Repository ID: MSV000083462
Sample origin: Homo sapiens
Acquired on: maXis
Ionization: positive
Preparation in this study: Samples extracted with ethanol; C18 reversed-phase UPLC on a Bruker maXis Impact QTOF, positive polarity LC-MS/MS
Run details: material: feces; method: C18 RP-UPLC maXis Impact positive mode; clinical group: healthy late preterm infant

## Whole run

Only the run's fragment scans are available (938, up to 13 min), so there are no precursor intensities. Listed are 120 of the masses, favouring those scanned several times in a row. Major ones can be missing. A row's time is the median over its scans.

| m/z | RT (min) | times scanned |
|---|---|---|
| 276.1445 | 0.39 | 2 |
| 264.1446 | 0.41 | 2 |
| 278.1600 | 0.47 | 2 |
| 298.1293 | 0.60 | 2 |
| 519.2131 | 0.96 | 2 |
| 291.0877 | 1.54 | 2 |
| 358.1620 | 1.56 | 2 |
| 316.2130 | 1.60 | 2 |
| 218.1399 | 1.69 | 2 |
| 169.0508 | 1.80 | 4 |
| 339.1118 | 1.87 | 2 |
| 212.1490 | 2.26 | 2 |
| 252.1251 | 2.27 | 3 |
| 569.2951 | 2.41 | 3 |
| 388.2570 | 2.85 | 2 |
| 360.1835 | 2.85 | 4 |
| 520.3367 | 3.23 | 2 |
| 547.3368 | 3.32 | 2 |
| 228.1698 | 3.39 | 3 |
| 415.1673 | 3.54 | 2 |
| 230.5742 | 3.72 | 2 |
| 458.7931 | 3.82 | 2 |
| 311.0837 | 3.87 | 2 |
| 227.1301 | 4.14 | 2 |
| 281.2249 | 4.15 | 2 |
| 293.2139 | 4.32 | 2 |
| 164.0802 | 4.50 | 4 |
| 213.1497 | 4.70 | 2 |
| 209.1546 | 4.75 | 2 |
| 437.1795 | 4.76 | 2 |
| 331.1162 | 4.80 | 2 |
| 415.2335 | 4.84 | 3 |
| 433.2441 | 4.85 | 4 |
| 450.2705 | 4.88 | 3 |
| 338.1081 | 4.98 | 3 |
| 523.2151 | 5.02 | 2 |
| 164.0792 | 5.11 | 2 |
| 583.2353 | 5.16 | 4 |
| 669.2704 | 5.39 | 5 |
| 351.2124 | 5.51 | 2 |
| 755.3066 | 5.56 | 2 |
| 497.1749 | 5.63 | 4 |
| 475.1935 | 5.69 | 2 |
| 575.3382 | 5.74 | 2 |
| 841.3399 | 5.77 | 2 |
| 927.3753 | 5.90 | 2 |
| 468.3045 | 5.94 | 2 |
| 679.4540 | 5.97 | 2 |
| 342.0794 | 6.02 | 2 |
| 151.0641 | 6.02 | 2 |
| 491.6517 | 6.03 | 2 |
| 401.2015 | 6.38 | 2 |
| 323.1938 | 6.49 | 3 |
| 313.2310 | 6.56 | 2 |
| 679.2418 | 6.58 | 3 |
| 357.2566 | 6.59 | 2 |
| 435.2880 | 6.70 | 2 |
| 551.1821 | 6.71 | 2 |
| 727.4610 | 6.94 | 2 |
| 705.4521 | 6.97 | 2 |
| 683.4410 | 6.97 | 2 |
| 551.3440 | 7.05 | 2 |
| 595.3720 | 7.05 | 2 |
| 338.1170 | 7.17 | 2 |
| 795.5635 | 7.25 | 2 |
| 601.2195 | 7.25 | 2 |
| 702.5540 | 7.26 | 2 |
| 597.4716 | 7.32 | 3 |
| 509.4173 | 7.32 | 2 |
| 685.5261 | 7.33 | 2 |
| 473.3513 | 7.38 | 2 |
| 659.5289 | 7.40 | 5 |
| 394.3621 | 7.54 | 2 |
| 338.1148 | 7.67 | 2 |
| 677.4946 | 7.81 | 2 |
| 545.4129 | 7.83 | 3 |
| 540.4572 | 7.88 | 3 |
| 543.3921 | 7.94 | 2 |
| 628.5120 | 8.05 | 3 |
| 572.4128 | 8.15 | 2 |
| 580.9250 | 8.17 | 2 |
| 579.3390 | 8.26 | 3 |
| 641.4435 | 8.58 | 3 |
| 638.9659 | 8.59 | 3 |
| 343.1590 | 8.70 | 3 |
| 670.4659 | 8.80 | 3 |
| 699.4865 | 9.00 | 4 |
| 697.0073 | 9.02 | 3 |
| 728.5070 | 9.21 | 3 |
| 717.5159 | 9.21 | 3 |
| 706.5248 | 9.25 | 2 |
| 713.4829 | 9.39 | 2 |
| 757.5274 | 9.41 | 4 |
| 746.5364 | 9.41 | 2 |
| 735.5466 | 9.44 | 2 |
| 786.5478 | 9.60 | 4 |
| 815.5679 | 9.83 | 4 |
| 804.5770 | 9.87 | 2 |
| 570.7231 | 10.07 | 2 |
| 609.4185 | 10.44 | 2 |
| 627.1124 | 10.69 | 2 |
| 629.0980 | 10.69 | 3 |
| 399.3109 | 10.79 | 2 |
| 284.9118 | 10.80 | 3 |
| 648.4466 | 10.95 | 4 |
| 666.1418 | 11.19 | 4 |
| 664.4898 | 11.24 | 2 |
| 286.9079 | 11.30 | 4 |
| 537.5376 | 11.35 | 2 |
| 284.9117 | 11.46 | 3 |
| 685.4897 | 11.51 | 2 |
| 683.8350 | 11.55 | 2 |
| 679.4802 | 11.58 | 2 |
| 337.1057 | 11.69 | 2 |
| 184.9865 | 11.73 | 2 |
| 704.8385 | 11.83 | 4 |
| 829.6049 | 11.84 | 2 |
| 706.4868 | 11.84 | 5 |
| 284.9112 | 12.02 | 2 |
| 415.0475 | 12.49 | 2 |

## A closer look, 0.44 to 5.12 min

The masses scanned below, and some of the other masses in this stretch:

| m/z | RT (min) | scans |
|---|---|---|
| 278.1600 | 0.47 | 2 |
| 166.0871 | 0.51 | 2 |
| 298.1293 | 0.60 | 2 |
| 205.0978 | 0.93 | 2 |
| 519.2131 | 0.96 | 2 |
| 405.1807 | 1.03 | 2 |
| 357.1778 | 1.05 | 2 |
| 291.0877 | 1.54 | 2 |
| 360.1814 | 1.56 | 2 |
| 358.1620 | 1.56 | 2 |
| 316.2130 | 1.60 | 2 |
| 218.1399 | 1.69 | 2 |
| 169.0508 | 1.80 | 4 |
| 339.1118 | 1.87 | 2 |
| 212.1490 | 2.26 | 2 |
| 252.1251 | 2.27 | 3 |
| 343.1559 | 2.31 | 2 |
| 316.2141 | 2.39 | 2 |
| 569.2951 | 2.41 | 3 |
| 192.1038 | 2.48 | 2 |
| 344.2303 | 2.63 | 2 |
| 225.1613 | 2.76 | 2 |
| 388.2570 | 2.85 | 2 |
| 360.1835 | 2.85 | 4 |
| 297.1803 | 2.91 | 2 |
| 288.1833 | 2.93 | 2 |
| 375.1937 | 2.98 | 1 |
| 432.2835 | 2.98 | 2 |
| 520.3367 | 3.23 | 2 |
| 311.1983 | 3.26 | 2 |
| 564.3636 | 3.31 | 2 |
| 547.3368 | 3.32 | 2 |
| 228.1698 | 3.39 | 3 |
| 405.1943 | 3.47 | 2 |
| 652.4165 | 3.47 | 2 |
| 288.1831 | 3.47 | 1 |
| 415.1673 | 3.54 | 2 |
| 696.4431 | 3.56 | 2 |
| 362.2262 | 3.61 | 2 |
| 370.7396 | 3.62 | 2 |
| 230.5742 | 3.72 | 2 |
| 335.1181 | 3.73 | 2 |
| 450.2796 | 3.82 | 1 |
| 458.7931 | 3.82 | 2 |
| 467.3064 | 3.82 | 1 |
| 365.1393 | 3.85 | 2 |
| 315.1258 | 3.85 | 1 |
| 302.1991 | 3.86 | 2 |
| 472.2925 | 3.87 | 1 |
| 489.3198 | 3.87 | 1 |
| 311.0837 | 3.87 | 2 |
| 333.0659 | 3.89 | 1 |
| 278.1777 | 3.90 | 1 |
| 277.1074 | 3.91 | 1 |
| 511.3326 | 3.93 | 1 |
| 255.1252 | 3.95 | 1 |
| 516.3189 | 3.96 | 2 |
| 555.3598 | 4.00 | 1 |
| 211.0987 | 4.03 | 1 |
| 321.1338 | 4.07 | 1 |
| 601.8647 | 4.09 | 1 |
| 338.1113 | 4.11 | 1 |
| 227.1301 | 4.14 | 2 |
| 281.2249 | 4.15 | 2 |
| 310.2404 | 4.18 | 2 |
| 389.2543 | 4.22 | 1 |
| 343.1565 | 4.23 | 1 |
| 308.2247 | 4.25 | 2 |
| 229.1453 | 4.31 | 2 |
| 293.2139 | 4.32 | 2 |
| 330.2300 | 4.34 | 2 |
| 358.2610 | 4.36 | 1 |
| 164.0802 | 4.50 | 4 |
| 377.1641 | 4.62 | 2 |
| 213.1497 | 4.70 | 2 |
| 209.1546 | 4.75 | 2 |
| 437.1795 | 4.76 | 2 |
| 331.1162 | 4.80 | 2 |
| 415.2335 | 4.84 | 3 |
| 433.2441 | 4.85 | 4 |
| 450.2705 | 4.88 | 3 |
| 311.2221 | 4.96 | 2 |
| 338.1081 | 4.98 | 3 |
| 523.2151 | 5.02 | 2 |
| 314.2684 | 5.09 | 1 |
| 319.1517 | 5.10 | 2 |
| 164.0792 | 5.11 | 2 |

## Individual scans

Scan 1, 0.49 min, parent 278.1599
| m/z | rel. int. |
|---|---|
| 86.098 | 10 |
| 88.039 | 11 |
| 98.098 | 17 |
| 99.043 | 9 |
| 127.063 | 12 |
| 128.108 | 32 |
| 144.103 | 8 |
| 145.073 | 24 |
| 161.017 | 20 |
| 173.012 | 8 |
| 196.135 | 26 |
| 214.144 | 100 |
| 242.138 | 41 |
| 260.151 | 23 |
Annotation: C12H24NO6+; most likely C12H23NO6 as [M+H]+. No structure assigned.

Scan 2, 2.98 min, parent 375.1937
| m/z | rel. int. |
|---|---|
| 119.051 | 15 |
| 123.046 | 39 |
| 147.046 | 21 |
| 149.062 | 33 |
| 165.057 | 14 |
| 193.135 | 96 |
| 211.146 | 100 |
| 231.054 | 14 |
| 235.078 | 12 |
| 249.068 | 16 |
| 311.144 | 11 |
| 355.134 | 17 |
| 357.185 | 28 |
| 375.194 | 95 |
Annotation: Best ion formula, uncertain: C20H27N2O5+. Estimated probability 0.57.
Annotated peaks:
- 375.194 C20H27N2O5+ precursor
- 357.185 C20H25N2O4+ (loss of H2O)
- 311.144 C18H19N2O3+
- 211.146 C11H19N2O2+
- 193.135 C11H17N2O+
- 165.057 C9H9O3+
- 149.062 C9H9O2+
- 147.046 C9H7O2+
- 123.046 C7H7O2+
- 119.051 C8H7O+

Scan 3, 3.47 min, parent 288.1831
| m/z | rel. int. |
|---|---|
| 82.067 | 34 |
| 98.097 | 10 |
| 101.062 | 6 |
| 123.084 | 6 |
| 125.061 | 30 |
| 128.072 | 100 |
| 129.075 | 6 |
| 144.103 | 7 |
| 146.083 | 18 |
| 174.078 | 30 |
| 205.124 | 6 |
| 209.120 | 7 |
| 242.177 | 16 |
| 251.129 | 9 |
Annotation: C14H26NO5+; most likely C14H25NO5 as [M+H]+. No structure assigned. Estimated probability 0.89. Class: Carboxylic acids and derivatives. This scan alone may not settle the call.
Annotated peaks:
- 242.177 C13H24NO3+ (loss of CH2O2)
- 209.120 C12H17O3+
- 205.124 C13H17O2+
- 174.078 C7H12NO4+
- 146.083 C6H12NO3+
- 144.103 C7H14NO2+
- 128.072 C6H10NO2+
- 125.061 C7H9O2+
- 98.097 C6H12N+

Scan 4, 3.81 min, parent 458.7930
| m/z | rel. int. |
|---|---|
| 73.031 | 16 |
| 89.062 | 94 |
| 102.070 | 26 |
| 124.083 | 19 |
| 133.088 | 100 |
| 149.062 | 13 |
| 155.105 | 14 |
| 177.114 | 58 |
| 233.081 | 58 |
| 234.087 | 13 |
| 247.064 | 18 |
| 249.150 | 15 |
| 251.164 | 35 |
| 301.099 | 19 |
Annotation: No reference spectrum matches. No formula scored well.

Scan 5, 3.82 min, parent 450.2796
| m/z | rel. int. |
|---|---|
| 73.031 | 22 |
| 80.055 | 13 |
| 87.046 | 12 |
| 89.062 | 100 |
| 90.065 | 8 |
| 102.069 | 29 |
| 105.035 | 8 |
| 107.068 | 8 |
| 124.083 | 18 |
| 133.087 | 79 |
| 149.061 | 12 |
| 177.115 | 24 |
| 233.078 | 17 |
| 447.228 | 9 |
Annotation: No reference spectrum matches. No formula scored well. Fragments with one fitting formula: 89.062 C4H9O2+. Often a marker: 89.062 (polyethylene glycol unit); isomers are possible.

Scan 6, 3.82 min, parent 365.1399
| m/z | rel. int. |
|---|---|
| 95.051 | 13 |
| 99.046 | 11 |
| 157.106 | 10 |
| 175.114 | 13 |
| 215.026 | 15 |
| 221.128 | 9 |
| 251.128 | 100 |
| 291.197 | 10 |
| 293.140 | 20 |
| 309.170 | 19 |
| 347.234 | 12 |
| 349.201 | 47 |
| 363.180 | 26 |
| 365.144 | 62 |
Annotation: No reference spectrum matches. No formula scored well. Fragments with one fitting formula: 99.046 C5H7O2+.

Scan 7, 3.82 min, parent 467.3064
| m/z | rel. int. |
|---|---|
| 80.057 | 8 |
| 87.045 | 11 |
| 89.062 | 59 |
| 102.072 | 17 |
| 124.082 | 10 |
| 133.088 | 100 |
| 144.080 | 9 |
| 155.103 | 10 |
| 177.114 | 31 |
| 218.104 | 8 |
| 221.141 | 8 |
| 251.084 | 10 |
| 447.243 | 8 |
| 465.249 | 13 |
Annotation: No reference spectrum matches. No formula scored well. Fragments with one fitting formula: 89.062 C4H9O2+, 87.045 C4H7O2+. Often a marker: 89.062 (polyethylene glycol unit); isomers are possible.

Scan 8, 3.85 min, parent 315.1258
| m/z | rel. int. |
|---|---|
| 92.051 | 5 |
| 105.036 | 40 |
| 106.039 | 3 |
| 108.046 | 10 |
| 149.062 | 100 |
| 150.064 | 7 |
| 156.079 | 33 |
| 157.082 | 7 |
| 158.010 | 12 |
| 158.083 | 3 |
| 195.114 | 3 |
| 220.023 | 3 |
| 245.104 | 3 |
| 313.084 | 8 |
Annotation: Likely Diethylene glycol dibenzoate, O=C(OCCOCCOC(=O)c1ccccc1)c1ccccc1 (C18H18O5, [M+H]+). Estimated probability 0.89.
Candidates for C18H18O5 [M+H]+, with the chance of each:
- Diethylene glycol dibenzoate, O=C(OCCOCCOC(=O)c1ccccc1)c1ccccc1: 0.89
- none of these: 0.11
Annotated peaks:
- 149.062 C9H9O2+ (piece *CCOC(=O)c1ccccc1)
- 105.036 C7H5O+ benzoyl

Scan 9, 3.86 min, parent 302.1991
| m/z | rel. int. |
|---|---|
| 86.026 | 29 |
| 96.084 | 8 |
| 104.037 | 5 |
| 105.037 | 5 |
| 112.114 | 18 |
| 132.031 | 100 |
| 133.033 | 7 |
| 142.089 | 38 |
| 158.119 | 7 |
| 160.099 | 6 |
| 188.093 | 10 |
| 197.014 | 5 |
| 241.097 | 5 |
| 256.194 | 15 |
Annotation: Best ion formula, uncertain: C15H28NO5+. Estimated probability 0.60.
Annotated peaks:
- 256.194 C14H26NO3+ (loss of CH2O2)
- 188.093 C8H14NO4+
- 160.099 C7H14NO3+
- 158.119 C8H16NO2+
- 142.089 C7H12NO2+
- 132.031 C4H6NO4+
- 112.114 C7H14N+

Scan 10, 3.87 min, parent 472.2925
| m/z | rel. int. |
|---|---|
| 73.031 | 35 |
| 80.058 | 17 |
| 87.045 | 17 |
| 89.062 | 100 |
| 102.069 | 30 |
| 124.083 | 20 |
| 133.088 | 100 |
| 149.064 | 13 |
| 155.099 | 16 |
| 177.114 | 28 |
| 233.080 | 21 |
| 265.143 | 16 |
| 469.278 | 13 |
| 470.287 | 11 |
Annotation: Best ion formula, uncertain: C24H42NO8+. This scan alone may not settle the call. Some main peaks are unassigned, so the spectrum may be mixed.

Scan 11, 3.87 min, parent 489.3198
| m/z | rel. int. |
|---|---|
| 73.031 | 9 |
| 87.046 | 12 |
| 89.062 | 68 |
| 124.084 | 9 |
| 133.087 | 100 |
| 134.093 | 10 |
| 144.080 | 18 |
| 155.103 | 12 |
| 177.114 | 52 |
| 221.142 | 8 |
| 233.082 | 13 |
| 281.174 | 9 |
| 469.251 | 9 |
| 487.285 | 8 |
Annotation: Best ion formula, uncertain: C24H45N2O8+. Another ion of the same compound would help confirm this. Estimated probability 0.52.
Annotated peaks:
- 281.174 C11H25N2O6+
- 233.082 C13H13O4+
- 221.142 C10H21O5+
- 177.114 C8H17O4+
- 133.087 C6H13O3+

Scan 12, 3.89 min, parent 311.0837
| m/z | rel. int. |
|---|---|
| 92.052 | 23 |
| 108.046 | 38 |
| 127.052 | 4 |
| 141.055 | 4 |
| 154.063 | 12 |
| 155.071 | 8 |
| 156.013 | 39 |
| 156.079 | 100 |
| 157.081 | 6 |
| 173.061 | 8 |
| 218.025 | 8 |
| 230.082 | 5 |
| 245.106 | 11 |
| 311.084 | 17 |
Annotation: Likely Sulfadimethoxine, COc1cc(NS(=O)(=O)c2ccc(N)cc2)nc(OC)n1 (C12H14N4O4S, [M+H]+). Estimated probability 0.79. Class: Benzene and substituted derivatives.
Candidates for C12H14N4O4S [M+H]+, with the chance of each:
- Sulfadimethoxine, COc1cc(NS(=O)(=O)c2ccc(N)cc2)nc(OC)n1: 0.79
- sulphamoprine, COc1cc(OC)nc(NS(=O)(=O)c2ccc(N)cc2)n1: 0.09
- Sulfadoxine, COc1ncnc(NS(=O)(=O)c2ccc(N)cc2)c1OC: 0.05
- none of these: 0.07
Annotated peaks:
- 311.084 C12H15N4O4S+ precursor
- 245.106 C12H13N4O2+ (loss of H2O2S)
- 218.025 C6H8N3O4S+ (piece *S(=O)(=O)Nc1cc(OC)nc(OC)n1)
- 156.079 C6H10N3O2+ (piece *Nc1cc(OC)nc(OC)n1)
- 156.013 C6H6NO2S+ (piece *S(=O)(=O)c1ccc(N)cc1)
- 155.071 C8H11O3+
- 154.063 C6H8N3O2+ (piece *Nc1cc(OC)nc(OC)n1)
- 108.046 C6H6NO+

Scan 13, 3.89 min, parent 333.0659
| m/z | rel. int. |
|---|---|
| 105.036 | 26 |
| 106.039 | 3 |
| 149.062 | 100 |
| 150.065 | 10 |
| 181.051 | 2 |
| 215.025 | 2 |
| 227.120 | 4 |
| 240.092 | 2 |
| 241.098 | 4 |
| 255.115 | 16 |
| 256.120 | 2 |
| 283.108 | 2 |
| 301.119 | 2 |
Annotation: Comes out with scan 12, and together they fit one molecule, C12H14N4O4S, as [M+H]+ there and [M+Na]+ here. Likely Sulfadimethoxine, COc1cc(NS(=O)(=O)c2ccc(N)cc2)nc(OC)n1 (C12H14N4O4S, [M+Na]+). Estimated probability 0.71. Class: Benzene and substituted derivatives. Another ion of the same compound would help confirm this.
Annotated peaks:
- 241.098 C12H14N2NaO2+ (loss of N2O2S)
- 149.062 C9H9O2+
- 105.036 C7H5O+

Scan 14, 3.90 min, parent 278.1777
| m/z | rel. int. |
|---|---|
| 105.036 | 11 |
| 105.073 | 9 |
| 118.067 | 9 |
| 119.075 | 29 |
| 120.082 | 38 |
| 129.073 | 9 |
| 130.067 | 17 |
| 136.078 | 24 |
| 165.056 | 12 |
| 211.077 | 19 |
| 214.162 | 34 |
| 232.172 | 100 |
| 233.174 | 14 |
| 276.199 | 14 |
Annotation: Likely CCC=CCCCNC(Cc1ccc(O)cc1)C(=O)O (C16H23NO3, [M+H]+). Estimated probability 0.77.
Candidates for C16H23NO3 [M+H]+, with the chance of each:
- CCC=CCCCNC(Cc1ccc(O)cc1)C(=O)O: 0.77
- none of these: 0.23
Annotated peaks:
- 232.172 C15H22NO+ (loss of CH2O2)
- 214.162 C15H20N+ (loss of CH2O2 + H2O)
- 165.056 C9H9O3+ (piece *C(Cc1ccc(O)cc1)C(=O)O)
- 136.078 C8H10NO+ tyrosine immonium
- 130.067 C9H8N+
- 120.082 C8H10N+ phenylalanine immonium
- 118.067 C8H8N+

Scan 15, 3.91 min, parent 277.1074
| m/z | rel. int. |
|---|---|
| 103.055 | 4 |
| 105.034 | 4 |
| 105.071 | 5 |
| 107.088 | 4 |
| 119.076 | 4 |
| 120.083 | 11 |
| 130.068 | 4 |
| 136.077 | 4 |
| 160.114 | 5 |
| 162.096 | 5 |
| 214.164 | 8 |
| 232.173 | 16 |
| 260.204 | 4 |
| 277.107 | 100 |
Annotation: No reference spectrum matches. No formula scored well. Fragments with one fitting formula: 120.083 C8H10N+, 107.088 C8H11+, 105.071 C8H9+, 103.055 C8H7+. Often a marker: 120.083 (phenylalanine immonium); isomers are possible.

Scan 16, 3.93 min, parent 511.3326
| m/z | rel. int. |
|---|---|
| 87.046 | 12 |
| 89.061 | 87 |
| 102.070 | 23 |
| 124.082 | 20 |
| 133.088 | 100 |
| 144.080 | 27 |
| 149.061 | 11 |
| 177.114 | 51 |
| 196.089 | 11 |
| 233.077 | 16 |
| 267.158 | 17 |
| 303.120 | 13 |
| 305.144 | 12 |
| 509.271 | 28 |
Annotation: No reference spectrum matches. No formula scored well. Fragments with one fitting formula: 89.061 C4H9O2+, 87.046 C4H7O2+. Often a marker: 89.061 (polyethylene glycol unit); isomers are possible.

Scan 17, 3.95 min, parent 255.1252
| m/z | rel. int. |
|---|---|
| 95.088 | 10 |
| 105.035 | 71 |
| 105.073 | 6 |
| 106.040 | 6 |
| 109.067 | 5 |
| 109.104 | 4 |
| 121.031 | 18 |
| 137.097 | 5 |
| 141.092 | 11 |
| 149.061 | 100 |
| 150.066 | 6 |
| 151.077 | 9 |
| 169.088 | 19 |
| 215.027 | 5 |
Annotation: Likely 2-[2-(2-hydroxyethoxy)ethoxy]ethyl benzoate, O=C(OCCOCCOCCO)c1ccccc1 (C13H18O5, [M+H]+). Estimated probability 0.76. Class: Benzene and substituted derivatives.
Candidates for C13H18O5 [M+H]+, with the chance of each:
- 2-[2-(2-hydroxyethoxy)ethoxy]ethyl benzoate, O=C(OCCOCCOCCO)c1ccccc1: 0.76
- none of these: 0.24
Annotated peaks:
- 169.088 C9H13O3+ (loss of C4H6O2)
- 151.077 C9H11O2+ (piece *CCOC(=O)c1ccccc1)
- 149.061 C9H9O2+ (piece *CCOC(=O)c1ccccc1)
- 141.092 C8H13O2+
- 137.097 C9H13O+
- 109.067 C7H9O+
- 105.035 C7H5O+ benzoyl

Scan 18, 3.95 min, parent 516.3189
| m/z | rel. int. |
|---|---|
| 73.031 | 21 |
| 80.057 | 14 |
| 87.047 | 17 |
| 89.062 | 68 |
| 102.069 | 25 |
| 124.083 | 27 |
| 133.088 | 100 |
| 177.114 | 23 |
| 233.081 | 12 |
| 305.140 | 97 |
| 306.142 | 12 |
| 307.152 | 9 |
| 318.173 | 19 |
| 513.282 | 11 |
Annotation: Best ion formula, uncertain: C26H46NO9+. This scan alone may not settle the call. Some main peaks are unassigned, so the spectrum may be mixed.

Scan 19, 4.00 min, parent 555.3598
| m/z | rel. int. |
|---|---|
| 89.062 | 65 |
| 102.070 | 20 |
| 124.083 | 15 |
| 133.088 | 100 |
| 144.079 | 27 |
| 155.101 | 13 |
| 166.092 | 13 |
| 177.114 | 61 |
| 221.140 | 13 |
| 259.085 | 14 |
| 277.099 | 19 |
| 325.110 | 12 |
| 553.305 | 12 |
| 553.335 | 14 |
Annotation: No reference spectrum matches. No formula scored well. Fragments with one fitting formula: 89.062 C4H9O2+. Often a marker: 89.062 (polyethylene glycol unit); isomers are possible.

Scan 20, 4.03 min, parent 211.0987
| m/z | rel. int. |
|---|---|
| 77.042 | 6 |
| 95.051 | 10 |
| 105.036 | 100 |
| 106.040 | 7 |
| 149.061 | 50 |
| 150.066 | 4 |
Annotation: Best ion formula, uncertain: C11H15O4+. This scan alone may not settle the call. Some main peaks are unassigned, so the spectrum may be mixed.

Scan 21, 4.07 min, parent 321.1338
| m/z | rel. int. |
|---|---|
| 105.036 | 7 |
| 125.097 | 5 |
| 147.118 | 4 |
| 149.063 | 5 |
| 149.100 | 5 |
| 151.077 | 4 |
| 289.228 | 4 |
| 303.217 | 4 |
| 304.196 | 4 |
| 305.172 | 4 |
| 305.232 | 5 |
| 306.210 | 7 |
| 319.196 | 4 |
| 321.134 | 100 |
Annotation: Ion formula C15H22NaO6+; adduct and structure open. This scan alone may not settle the call.

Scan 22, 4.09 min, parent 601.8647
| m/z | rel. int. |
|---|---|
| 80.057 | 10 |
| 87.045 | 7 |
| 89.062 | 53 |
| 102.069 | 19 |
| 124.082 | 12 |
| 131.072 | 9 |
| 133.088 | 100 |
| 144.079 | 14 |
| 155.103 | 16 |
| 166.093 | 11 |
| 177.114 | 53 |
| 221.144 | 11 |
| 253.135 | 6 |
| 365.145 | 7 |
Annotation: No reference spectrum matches. No formula scored well. Fragments with one fitting formula: 89.062 C4H9O2+, 87.045 C4H7O2+. Often a marker: 89.062 (polyethylene glycol unit); isomers are possible.

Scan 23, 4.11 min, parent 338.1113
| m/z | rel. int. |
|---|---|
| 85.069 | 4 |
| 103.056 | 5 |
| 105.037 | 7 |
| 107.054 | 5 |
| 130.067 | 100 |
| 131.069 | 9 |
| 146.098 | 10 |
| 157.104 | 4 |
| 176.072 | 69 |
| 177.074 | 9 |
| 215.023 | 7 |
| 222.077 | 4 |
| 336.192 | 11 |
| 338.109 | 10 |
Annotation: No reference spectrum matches. No formula scored well. Fragments with one fitting formula: 146.098 C10H12N+, 130.067 C9H8N+, 103.056 C8H7+. Often a marker: 130.067 (indole methylene); isomers are possible.

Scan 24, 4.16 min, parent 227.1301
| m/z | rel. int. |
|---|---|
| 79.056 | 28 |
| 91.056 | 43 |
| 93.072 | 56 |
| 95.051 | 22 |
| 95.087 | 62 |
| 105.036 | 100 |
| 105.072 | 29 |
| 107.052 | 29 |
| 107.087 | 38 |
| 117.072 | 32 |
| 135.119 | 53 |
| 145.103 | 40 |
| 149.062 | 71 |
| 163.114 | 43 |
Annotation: C12H19O4+; most likely C12H18O4 as [M+H]+. No structure assigned. Some main peaks are unassigned, so the spectrum may be mixed.

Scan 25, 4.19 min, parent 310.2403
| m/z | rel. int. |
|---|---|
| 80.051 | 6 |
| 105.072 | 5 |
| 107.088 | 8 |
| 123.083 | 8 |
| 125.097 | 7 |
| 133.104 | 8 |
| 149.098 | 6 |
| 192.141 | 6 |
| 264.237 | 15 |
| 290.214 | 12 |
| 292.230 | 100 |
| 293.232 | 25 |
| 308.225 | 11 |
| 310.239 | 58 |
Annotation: Ion formula C18H32NO3+; adduct and structure open. This scan alone may not settle the call. Estimated probability 0.96.
Annotated peaks:
- 310.239 C18H32NO3+ precursor
- 292.230 C18H30NO2+ (loss of H2O)
- 192.141 C12H18NO+
- 149.098 C10H13O+
- 125.097 C8H13O+
- 123.083 C8H11O+
- 80.051 C5H6N+

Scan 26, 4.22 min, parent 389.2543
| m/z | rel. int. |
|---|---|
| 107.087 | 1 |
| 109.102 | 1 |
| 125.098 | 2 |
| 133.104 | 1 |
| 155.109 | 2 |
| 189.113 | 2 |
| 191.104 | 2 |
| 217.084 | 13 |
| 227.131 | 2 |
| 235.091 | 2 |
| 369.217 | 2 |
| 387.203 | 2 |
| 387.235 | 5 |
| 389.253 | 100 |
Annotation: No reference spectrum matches. No formula scored well. Fragments with one fitting formula: 125.098 C8H13O+, 109.102 C8H13+, 107.087 C8H11+.

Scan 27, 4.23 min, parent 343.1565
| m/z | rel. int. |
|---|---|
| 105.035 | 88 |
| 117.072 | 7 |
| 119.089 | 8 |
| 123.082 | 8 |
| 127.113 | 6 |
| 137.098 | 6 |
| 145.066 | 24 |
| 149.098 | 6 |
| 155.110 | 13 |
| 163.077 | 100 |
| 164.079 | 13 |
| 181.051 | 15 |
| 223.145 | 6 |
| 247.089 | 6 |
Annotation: [M+H]+ of C20H22O5; probably Di(propylene glycol) dibenzoate, CC(COCC(C)OC(=O)c1ccccc1)OC(=O)c1ccccc1 or a near isomer. Estimated probability 0.74. Class: Benzene and substituted derivatives.
Candidates for C20H22O5 [M+H]+, with the chance of each:
- Di(propylene glycol) dibenzoate, CC(COCC(C)OC(=O)c1ccccc1)OC(=O)c1ccccc1: 0.45
- 2-(2-benzoyloxypropoxy)propyl benzoate, CC(COC(=O)c1ccccc1)OCC(C)OC(=O)c1ccccc1: 0.14
- 3-(3-benzoyloxypropoxy)propyl benzoate, O=C(OCCCOCCCOC(=O)c1ccccc1)c1ccccc1: 0.09
- none of these: 0.32
Annotated peaks:
- 181.051 C9H9O4+
- 163.077 C10H11O2+
- 149.098 C10H13O+
- 145.066 C10H9O+
- 137.098 C9H13O+
- 127.113 C8H15O+
- 123.082 C8H11O+
- 117.072 C9H9+
- 105.035 C7H5O+

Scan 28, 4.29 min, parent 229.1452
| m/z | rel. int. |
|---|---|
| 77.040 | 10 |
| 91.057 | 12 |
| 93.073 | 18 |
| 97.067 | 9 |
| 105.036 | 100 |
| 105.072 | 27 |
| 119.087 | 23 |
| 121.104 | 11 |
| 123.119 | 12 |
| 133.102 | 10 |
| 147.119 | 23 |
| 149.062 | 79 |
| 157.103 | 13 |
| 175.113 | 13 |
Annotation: C12H21O4+; most likely C12H20O4 as [M+H]+. No structure assigned. Estimated probability 0.87.
Annotated peaks:
- 175.113 C12H15O+ (loss of 3 H2O)
- 157.103 C12H13+
- 149.062 C9H9O2+
- 147.119 C11H15+
- 133.102 C10H13+
- 123.119 C9H15+
- 119.087 C9H11+
- 105.072 C8H9+
- 105.036 C7H5O+
- 77.040 C6H5+

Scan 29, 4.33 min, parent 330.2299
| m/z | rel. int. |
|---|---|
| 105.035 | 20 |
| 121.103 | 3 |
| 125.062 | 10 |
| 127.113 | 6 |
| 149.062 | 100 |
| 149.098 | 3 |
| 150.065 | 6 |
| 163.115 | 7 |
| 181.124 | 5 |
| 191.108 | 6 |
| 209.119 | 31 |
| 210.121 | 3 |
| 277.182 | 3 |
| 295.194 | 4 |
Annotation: C17H32NO5+; most likely C17H28O5 as [M+NH4]+. No structure assigned. This scan alone may not settle the call. Estimated probability 0.75.
Annotated peaks:
- 295.194 C17H27O4+ (loss of H2O + NH3)
- 181.124 C11H17O2+
- 149.062 C9H9O2+
- 127.113 C8H15O+
- 105.035 C7H5O+

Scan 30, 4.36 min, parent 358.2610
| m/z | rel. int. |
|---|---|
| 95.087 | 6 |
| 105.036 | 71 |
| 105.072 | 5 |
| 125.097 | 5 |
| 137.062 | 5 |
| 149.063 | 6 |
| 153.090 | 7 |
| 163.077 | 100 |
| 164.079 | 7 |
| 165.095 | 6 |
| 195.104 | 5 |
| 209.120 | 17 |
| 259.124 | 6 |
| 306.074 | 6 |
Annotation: Ion formula C19H36NO5+; adduct and structure open. This scan alone may not settle the call. Estimated probability 0.91.
Annotated peaks:
- 195.104 C11H15O3+
- 163.077 C10H11O2+
- 137.062 C8H9O2+
- 125.097 C8H13O+
- 95.087 C7H11+

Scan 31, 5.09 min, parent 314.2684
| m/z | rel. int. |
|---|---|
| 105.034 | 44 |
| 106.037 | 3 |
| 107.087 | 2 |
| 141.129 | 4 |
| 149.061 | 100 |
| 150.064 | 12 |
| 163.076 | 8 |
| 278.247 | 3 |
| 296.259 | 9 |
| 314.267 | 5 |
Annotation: Ion formula C18H36NO3+; adduct and structure open.

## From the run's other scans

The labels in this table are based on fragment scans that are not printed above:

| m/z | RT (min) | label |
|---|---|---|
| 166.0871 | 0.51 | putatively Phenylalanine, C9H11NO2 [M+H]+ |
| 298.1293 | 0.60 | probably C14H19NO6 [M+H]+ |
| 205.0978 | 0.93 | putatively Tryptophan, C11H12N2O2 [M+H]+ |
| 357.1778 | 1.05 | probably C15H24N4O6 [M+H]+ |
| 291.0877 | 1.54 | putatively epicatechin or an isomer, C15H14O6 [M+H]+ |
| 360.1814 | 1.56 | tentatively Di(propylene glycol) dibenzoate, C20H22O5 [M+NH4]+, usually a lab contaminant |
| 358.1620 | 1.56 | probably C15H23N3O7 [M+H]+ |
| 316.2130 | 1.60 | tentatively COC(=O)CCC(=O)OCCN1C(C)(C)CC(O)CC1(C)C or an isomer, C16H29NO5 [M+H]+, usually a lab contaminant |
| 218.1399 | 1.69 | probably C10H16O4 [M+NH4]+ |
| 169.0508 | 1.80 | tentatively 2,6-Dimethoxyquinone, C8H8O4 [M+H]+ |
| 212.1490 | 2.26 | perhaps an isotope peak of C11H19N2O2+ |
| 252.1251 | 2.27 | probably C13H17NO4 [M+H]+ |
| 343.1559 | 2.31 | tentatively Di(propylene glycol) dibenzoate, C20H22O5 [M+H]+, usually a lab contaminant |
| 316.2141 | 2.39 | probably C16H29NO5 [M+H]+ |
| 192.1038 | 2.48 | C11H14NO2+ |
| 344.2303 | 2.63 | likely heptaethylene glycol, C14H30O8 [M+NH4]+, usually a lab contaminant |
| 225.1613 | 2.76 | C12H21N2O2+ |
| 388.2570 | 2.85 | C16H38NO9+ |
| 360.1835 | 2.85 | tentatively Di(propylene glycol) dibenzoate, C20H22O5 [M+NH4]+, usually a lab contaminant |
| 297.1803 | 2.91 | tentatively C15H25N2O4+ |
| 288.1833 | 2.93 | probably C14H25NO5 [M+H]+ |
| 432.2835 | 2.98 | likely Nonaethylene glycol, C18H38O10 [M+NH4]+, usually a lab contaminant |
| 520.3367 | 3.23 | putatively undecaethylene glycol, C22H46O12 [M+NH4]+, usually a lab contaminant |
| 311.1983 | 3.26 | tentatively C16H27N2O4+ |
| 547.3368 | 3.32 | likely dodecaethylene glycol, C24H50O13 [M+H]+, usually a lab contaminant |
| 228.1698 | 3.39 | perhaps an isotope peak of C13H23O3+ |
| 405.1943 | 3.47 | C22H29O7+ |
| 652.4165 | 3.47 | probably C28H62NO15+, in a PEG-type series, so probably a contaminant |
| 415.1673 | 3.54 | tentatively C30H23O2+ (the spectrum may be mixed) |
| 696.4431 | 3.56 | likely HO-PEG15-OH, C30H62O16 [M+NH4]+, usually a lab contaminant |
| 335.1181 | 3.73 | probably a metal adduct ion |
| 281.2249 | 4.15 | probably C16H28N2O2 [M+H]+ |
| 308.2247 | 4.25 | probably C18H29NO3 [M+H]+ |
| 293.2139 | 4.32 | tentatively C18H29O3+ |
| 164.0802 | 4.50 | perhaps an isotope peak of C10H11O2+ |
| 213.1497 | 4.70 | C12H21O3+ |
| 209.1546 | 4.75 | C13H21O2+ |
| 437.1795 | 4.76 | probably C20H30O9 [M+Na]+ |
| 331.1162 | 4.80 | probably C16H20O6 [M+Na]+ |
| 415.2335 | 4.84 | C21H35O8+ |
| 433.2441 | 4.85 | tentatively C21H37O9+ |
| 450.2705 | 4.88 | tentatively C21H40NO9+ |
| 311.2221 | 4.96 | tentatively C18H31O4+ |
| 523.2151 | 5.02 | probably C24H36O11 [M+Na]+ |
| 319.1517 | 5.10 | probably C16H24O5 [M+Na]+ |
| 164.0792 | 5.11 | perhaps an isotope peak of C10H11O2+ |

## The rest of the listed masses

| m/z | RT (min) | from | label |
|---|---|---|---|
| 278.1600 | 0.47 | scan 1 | probably C12H23NO6 [M+H]+ |
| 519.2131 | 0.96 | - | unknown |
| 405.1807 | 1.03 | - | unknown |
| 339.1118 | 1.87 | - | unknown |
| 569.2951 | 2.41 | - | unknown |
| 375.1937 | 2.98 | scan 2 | tentatively C20H27N2O5+ |
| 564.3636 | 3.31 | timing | probably [M+NH4]+ of the molecule that gives 547.3368 (likely dodecaethylene glycol), usually a lab contaminant |
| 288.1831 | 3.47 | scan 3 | probably C14H25NO5 [M+H]+ |
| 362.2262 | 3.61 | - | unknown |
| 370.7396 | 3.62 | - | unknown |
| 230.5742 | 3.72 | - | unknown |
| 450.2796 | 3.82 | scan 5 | unknown |
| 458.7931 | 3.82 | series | likely an ethoxylated polymer, in a series 44.026 Da apart in neutral mass |
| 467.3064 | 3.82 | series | likely an ethoxylated polymer, in a series 44.026 Da apart in neutral mass |
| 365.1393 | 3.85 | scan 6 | unknown |
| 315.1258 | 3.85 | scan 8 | likely Diethylene glycol dibenzoate, C18H18O5 [M+H]+, usually a lab contaminant |
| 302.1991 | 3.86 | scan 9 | tentatively C15H28NO5+ |
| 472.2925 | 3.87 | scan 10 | tentatively C24H42NO8+ (the spectrum may be mixed) |
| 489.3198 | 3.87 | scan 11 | tentatively C24H45N2O8+ |
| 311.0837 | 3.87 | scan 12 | likely Sulfadimethoxine, C12H14N4O4S [M+H]+, often an added standard |
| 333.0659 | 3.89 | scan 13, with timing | probably [M+Na]+ of the molecule that gives 311.0837 (likely Sulfadimethoxine), often an added standard |
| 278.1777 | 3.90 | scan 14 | likely CCC=CCCCNC(Cc1ccc(O)cc1)C(=O)O, C16H23NO3 [M+H]+ |
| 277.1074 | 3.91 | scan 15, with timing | probably [M+Na]+ of the molecule that gives 255.1252 (likely 2-[2-(2-hydroxyethoxy)ethoxy]ethyl benzoate), usually a lab contaminant |
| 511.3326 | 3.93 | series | likely an ethoxylated polymer, in a series 44.026 Da apart in neutral mass |
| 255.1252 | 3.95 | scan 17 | likely 2-[2-(2-hydroxyethoxy)ethoxy]ethyl benzoate, C13H18O5 [M+H]+, usually a lab contaminant |
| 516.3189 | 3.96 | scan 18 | tentatively C26H46NO9+ (the spectrum may be mixed) |
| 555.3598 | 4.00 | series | likely an ethoxylated polymer, in a series 44.026 Da apart in neutral mass |
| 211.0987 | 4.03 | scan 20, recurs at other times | tentatively C11H15O4+ (the spectrum may be mixed) (perhaps background, or a peak's tail) |
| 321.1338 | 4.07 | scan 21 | probably C15H22NaO6+ |
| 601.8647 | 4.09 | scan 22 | unknown |
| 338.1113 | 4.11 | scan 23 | unknown |
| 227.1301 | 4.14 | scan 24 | probably C12H18O4 [M+H]+ (the spectrum may be mixed) |
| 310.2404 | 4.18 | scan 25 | probably C18H32NO3+ |
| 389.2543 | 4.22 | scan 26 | unknown |
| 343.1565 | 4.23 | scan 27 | likely Di(propylene glycol) dibenzoate or an isomer, C20H22O5 [M+H]+, usually a lab contaminant |
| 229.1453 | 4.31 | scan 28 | probably C12H20O4 [M+H]+ |
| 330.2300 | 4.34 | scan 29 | probably C17H28O5 [M+NH4]+ |
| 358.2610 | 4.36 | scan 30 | probably C19H36NO5+ |
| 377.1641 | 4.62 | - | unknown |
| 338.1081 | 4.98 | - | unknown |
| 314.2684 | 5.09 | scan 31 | probably C18H36NO3+ |

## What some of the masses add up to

- At 3.32 min, 2 masses probably come from one molecule, likely dodecaethylene glycol (C24H50O13), usually a lab contaminant: 547.3368 [M+H]+ and 564.3636 [M+NH4]+.
- At 3.87 min, 2 masses probably come from one molecule, likely Sulfadimethoxine (C12H14N4O4S), often an added standard: 311.0837 [M+H]+ and 333.0659 [M+Na]+.
- At 3.95 min, 2 masses probably come from one molecule, likely 2-[2-(2-hydroxyethoxy)ethoxy]ethyl benzoate (C13H18O5), usually a lab contaminant: 255.1252 [M+H]+ and 277.1074 [M+Na]+.